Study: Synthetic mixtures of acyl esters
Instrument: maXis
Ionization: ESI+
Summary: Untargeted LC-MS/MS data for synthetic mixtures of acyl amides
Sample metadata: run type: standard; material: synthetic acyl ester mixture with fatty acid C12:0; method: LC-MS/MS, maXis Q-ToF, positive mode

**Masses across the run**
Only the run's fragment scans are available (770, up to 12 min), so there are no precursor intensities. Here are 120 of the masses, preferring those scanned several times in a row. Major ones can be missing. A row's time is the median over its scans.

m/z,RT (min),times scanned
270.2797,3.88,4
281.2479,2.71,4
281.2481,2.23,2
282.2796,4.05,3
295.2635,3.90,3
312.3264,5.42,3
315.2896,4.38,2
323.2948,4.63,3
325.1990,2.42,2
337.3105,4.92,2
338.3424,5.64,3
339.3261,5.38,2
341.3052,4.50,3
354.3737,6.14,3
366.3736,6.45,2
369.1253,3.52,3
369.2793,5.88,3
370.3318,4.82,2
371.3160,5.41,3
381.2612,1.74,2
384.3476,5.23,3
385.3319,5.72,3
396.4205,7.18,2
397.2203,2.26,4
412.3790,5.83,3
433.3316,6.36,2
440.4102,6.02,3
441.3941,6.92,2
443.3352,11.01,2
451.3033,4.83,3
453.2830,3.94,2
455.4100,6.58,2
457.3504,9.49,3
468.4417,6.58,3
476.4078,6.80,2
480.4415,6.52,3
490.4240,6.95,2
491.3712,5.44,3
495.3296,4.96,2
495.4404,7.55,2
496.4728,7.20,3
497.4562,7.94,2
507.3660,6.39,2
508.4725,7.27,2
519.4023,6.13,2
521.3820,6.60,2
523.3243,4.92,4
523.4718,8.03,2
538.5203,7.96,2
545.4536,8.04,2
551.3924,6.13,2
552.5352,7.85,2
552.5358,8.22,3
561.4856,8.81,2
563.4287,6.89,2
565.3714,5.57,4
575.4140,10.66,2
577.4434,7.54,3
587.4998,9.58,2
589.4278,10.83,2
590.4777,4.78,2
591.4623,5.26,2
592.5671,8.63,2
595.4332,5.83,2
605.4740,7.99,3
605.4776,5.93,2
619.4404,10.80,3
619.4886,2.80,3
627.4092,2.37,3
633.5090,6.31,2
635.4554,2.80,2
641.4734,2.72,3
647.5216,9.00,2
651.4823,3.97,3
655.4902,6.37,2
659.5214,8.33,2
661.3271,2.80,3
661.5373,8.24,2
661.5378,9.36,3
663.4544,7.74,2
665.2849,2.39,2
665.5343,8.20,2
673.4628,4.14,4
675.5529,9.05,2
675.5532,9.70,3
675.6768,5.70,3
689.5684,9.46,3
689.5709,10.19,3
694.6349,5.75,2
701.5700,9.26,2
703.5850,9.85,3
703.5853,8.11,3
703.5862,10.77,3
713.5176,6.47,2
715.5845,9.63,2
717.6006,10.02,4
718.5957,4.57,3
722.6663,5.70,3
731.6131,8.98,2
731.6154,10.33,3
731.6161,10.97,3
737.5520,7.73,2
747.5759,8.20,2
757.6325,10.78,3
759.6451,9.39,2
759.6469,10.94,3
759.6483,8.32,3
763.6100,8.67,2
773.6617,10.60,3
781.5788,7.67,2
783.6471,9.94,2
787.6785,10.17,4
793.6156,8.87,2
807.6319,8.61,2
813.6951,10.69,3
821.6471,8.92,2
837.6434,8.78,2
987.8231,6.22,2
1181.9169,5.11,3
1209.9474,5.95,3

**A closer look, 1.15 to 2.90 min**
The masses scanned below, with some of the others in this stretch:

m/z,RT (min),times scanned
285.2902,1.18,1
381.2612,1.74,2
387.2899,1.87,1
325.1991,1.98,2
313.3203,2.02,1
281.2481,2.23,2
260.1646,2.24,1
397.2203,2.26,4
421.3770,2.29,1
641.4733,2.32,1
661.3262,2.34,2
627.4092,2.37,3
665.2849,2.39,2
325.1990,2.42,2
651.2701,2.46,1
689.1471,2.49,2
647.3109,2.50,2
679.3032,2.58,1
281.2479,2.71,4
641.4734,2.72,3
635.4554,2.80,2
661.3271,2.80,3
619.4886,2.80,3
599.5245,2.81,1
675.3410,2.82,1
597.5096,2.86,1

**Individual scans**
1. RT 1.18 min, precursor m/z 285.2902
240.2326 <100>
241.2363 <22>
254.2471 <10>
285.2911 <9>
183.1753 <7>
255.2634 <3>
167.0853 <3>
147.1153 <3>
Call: [M+H]+ of C17H36N2O; probably N-[3-(Dimethylamino)propyl]dodecanamide, CCCCCCCCCCCC(=O)NCCCN(C)C or a near isomer. (p = 0.89). Class: Fatty Acyls.
Peak formulas, by exact mass: 285.2911 precursor | 254.2471 C16H32NO+ (CH5N lost) | 240.2326 C15H30NO+ (C2H7N lost) | 183.1753 C12H23O+

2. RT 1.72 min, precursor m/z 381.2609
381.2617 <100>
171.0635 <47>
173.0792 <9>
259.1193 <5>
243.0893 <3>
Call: Tentative composition C20H38NaO5+. A better scan would help confirm this. (p = 0.81).
Peak formulas, by exact mass: 381.2617 precursor | 173.0792 C6H14NaO4+ | 171.0635 C6H12NaO4+

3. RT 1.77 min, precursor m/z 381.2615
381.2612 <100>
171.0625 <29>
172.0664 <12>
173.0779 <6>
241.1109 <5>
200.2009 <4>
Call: Tentative composition C20H38NaO5+. A better scan would help confirm this. (p = 0.84).
Peak formulas, by exact mass: 381.2612 precursor | 173.0779 C6H14NaO4+ | 171.0625 C6H12NaO4+

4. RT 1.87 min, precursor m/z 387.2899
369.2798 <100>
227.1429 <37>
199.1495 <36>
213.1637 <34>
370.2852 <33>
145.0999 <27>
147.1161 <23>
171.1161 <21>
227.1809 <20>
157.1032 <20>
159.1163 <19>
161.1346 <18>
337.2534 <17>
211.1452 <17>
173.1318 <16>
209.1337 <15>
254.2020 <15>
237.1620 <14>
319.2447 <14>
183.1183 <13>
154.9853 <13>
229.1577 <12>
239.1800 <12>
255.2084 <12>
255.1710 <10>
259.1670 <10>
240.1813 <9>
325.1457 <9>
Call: Cholic Acid, Methyl Ester, COC(=O)CCC(C)C1CCC2C3C(O)CC4CC(O)CCC4(C)C3CC(O)C12C or a close isomer (C25H42O5, [M+H-2H2O]+). (p = 0.92). Class: Steroids and steroid derivatives.
Peak formulas, by exact mass: 369.2798 C25H37O2+ (H2O lost) | 337.2534 C24H33O+ | 254.2020 C19H26+• | 239.1800 C18H23+ | 227.1429 C16H19O+ | 213.1637 C16H21+ | 173.1318 C13H17+ | 171.1161 C13H15+ | 159.1163 C12H15+ | 147.1161 C11H15+
Ranked candidates for C25H42O5 [M+H-2H2O]+: Cholic Acid, Methyl Ester, COC(=O)CCC(C)C1CCC2C3C(O)CC4CC(O)CCC4(C)C3CC(O)C12C, p=44% | something else, p=56%

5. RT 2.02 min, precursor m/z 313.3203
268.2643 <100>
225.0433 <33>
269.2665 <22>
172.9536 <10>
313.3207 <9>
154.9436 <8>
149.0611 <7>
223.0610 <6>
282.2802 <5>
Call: C19H41N2O+; most likely C19H40N2O as [M+H]+. No structure assigned. (p = 0.72).
Peak formulas, by exact mass: 313.3207 precursor | 268.2643 C17H34NO+ (C2H7N lost)
Ranked candidates for C19H40N2O [M+H]+: N-[3-(dimethylamino)propyl]tetradecanamide, CCCCCCCCCCCCCC(=O)NCCCN(C)C, p=22% | N-[2-(dimethylamino)ethyl]-N-methyltetradecanamide, CCCCCCCCCCCCCC(=O)N(C)CCN(C)C, p=10% | something else, p=68%

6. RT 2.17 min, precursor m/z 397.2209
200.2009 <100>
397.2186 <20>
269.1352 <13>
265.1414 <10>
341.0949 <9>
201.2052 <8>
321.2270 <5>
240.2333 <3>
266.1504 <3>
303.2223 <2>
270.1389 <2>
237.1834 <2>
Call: Composition C19H34NaO7+; not identified further. A better scan would help confirm this. Some main peaks are unassigned, so the spectrum may be mixed.

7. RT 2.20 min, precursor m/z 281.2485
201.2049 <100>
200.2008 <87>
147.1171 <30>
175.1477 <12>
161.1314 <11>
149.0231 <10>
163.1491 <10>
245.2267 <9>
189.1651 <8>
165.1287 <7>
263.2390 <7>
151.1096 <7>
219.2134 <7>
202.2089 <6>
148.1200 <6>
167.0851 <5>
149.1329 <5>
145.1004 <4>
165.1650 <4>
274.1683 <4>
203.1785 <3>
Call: C18H33O2+; most likely C18H32O2 as [M+H]+. No structure assigned. Some main peaks are unassigned, so the spectrum may be mixed.

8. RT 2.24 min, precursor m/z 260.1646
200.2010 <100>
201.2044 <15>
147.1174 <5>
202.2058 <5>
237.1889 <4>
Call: Tentative composition C16H22NO2+. Some main peaks are unassigned, so the spectrum may be mixed.

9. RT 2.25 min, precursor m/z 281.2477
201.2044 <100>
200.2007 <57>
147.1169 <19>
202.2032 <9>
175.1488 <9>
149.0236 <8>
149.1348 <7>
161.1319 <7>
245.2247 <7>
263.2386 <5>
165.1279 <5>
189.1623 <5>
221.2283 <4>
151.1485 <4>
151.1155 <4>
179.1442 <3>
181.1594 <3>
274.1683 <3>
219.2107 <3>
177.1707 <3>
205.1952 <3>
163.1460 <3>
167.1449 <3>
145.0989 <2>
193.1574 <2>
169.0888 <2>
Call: C18H33O2+; most likely C18H32O2 as [M+H]+. No structure assigned. Some main peaks are unassigned, so the spectrum may be mixed.

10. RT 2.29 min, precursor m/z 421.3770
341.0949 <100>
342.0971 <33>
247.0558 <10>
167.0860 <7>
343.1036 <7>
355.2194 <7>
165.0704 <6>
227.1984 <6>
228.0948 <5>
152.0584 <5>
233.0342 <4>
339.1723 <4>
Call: Low-mass fragments fit 167.0860 C13H11+, 165.0704 C13H9+. No confident formula. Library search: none.

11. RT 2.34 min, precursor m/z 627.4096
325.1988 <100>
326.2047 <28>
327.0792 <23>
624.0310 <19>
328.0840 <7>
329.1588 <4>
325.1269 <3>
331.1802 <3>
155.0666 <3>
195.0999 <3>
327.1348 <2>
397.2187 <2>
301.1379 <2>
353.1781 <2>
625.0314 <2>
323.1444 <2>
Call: Tentative composition C32H60NaO10+. (p = 0.87).
Peak formulas, by exact mass: 325.1988 C16H30NaO5+

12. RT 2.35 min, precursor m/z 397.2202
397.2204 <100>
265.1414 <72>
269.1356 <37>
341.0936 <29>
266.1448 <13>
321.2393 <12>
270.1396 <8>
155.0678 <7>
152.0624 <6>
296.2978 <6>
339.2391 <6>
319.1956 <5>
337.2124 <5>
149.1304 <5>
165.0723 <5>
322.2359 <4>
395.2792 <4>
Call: C19H34NaO7+; most likely C19H34O7 as [M+Na]+. No structure assigned. (p = 0.95).
Peak formulas, by exact mass: 397.2204 precursor | 269.1356 C12H22NaO5+ | 265.1414 C13H22NaO4+ | 155.0678 C6H12NaO3+
Ranked candidates for C19H34O7 [M+Na]+: CCC(C)C(O)C(=O)OC(C(=O)OC(C(=O)OC)C(C)CC)C(C)CC (in silico), p=14% | something else, p=86%

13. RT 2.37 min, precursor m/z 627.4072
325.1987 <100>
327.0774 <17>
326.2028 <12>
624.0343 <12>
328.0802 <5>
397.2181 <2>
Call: Tentative composition C32H60NaO10+. (p = 0.87).
Peak formulas, by exact mass: 325.1987 C16H30NaO5+

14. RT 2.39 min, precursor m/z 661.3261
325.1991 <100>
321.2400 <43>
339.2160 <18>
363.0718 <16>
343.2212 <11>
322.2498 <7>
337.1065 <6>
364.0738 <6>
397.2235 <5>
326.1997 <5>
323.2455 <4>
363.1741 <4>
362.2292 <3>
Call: Tentative formulas, best first: C39H46N2NaO6+, score 0.12. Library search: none.

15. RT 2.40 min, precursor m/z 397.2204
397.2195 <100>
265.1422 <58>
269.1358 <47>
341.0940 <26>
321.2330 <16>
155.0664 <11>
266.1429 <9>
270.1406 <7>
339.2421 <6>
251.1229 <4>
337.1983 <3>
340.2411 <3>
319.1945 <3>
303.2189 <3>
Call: C19H34NaO7+; most likely C19H34O7 as [M+Na]+. No structure assigned.

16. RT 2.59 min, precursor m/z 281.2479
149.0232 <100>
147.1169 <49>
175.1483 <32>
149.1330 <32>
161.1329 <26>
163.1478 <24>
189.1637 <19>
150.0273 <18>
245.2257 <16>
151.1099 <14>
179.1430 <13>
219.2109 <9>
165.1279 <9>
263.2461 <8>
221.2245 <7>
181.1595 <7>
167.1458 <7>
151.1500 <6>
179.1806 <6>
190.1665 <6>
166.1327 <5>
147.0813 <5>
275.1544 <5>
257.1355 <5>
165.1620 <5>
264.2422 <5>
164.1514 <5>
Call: Tentative composition C18H33O2+. A better scan would help confirm this. Some main peaks are unassigned, so the spectrum may be mixed.

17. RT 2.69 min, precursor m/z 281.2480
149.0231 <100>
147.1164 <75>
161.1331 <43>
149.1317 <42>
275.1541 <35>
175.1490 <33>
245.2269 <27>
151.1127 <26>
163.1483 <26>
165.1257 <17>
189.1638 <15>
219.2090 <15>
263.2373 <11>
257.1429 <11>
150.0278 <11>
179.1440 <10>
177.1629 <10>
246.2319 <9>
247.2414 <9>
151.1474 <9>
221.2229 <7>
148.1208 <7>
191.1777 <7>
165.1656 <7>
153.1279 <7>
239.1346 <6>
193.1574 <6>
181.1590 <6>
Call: Tentative composition C18H33O2+. A better scan would help confirm this. Some main peaks are unassigned, so the spectrum may be mixed.

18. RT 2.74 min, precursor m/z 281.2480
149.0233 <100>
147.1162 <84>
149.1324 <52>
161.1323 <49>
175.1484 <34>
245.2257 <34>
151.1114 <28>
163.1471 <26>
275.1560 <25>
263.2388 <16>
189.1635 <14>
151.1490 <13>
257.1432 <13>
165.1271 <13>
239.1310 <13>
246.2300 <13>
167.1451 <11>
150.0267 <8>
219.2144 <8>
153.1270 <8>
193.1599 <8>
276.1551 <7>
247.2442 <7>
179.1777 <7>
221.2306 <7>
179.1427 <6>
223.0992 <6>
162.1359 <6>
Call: Tentative composition C18H33O2+. A better scan would help confirm this. Some main peaks are unassigned, so the spectrum may be mixed.

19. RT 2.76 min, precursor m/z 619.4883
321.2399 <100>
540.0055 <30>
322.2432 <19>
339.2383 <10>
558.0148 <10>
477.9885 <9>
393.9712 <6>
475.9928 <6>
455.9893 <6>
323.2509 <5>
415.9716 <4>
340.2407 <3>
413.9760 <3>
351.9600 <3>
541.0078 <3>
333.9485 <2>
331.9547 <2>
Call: Composition C36H68NaO6+; not identified further. (p = 0.90).
Peak formulas, by exact mass: 321.2399 C18H34NaO3+

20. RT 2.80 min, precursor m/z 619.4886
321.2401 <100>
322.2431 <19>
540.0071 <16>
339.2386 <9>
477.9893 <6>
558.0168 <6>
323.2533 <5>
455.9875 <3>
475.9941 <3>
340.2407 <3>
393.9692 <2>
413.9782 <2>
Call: Composition C36H68NaO6+; not identified further. (p = 0.90).
Peak formulas, by exact mass: 321.2401 C18H34NaO3+

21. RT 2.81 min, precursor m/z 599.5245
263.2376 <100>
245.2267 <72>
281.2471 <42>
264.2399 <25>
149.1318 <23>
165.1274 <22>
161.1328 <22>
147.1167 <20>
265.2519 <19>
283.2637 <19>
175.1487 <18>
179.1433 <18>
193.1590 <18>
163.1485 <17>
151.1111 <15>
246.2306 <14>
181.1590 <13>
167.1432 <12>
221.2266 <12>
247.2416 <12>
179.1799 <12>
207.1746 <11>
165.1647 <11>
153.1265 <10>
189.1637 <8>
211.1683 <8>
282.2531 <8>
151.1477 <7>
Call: Tentative composition C36H71O6+. (p = 0.59).
Peak formulas, by exact mass: 283.2637 C18H35O2+ | 281.2471 C18H33O2+ | 265.2519 C18H33O+ | 263.2376 C18H31O+ | 247.2416 C18H31+ | 245.2267 C18H29+ | 221.2266 C16H29+ | 207.1746 C14H23O+ | 193.1590 C13H21O+ | 189.1637 C14H21+ | 181.1590 C12H21O+ | 179.1799 C13H23+ | 179.1433 C12H19O+ | 175.1487 C13H19+ | 167.1432 C11H19O+ | 165.1647 C12H21+ | 165.1274 C11H17O+ | 163.1485 C12H19+ | 161.1328 C12H17+ | 153.1265 C10H17O+ | 151.1477 C11H19+ | 151.1111 C10H15O+ | 149.1318 C11H17+ | 147.1167 C11H15+
Ranked candidates for C36H70O6 [M+H]+: 12-hydroxy-2-(12-hydroxyoctadecanoyloxy)octadecanoic acid, CCCCCCC(O)CCCCCCCCCCC(=O)OC(CCCCCCCCCC(O)CCCCCC)C(=O)O, p=4% | CCCCCCC(O)CCCCCCCCCCC(=O)OC(CCCCCC)CCC(O)CCCCCCCC(=O)O (in silico), p=3% | CCCCCCC(CCCCCCCCCCC(=O)O)OC(=O)CCCCCCCCCCC(O)CCCCCCO (in silico), p=3% | something else, p=90%

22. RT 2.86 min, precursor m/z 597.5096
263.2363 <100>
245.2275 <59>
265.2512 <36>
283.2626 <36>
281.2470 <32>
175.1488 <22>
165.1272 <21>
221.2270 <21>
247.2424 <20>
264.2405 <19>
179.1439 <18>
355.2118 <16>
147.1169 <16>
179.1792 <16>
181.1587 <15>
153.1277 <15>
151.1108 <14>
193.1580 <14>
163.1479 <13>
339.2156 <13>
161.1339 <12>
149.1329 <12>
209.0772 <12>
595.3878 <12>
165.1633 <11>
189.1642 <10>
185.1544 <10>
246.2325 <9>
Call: Composition C36H69O6+; not identified further. (p = 0.99). Class: Fatty Acyls.
Peak formulas, by exact mass: 283.2626 C18H35O2+ | 281.2470 C18H33O2+ | 263.2363 C18H31O+ | 247.2424 C18H31+ | 221.2270 C16H29+ | 193.1580 C13H21O+ | 189.1642 C14H21+ | 185.1544 C11H21O2+ | 181.1587 C12H21O+ | 179.1792 C13H23+ | 179.1439 C12H19O+ | 175.1488 C13H19+ | 165.1633 C12H21+ | 165.1272 C11H17O+ | 163.1479 C12H19+ | 153.1277 C10H17O+ | 151.1108 C10H15O+ | 149.1329 C11H17+ | 147.1169 C11H15+

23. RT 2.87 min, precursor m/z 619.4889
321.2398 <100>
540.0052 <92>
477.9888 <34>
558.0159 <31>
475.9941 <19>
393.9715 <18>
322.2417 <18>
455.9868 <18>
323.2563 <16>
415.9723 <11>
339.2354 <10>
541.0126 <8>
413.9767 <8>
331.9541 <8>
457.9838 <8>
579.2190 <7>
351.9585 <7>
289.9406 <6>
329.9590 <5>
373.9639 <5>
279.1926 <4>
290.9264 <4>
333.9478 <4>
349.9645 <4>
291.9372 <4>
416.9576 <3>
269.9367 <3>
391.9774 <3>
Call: Composition C36H68NaO6+; not identified further. Some main peaks are unassigned, so the spectrum may be mixed.

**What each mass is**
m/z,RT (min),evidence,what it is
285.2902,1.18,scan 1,"likely N-[3-(Dimethylamino)propyl]dodecanamide or an isomer, C17H36N2O [M+H]+, usually a lab contaminant"
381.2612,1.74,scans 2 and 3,tentatively C20H38NaO5+
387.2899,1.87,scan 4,"Cholic Acid, Methyl Ester or an isomer, C25H42O5 [M+H-2H2O]+"
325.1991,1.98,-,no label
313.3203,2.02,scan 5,probably C19H40N2O [M+H]+
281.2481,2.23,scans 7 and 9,probably C18H32O2 [M+H]+ (the spectrum may be mixed)
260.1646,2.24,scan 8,tentatively C16H22NO2+ (the spectrum may be mixed)
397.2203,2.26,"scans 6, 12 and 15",probably C19H34O7 [M+Na]+
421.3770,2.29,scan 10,no label
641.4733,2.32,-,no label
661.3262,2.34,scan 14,no label
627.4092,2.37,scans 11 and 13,tentatively C32H60NaO10+
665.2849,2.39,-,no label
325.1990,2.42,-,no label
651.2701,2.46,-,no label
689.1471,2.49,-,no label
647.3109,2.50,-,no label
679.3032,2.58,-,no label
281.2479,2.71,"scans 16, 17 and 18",tentatively C18H33O2+ (the spectrum may be mixed)
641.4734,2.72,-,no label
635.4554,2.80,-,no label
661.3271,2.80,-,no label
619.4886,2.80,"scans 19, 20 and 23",C36H68NaO6+
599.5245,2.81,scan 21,tentatively C36H71O6+
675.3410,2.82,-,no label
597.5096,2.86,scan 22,C36H69O6+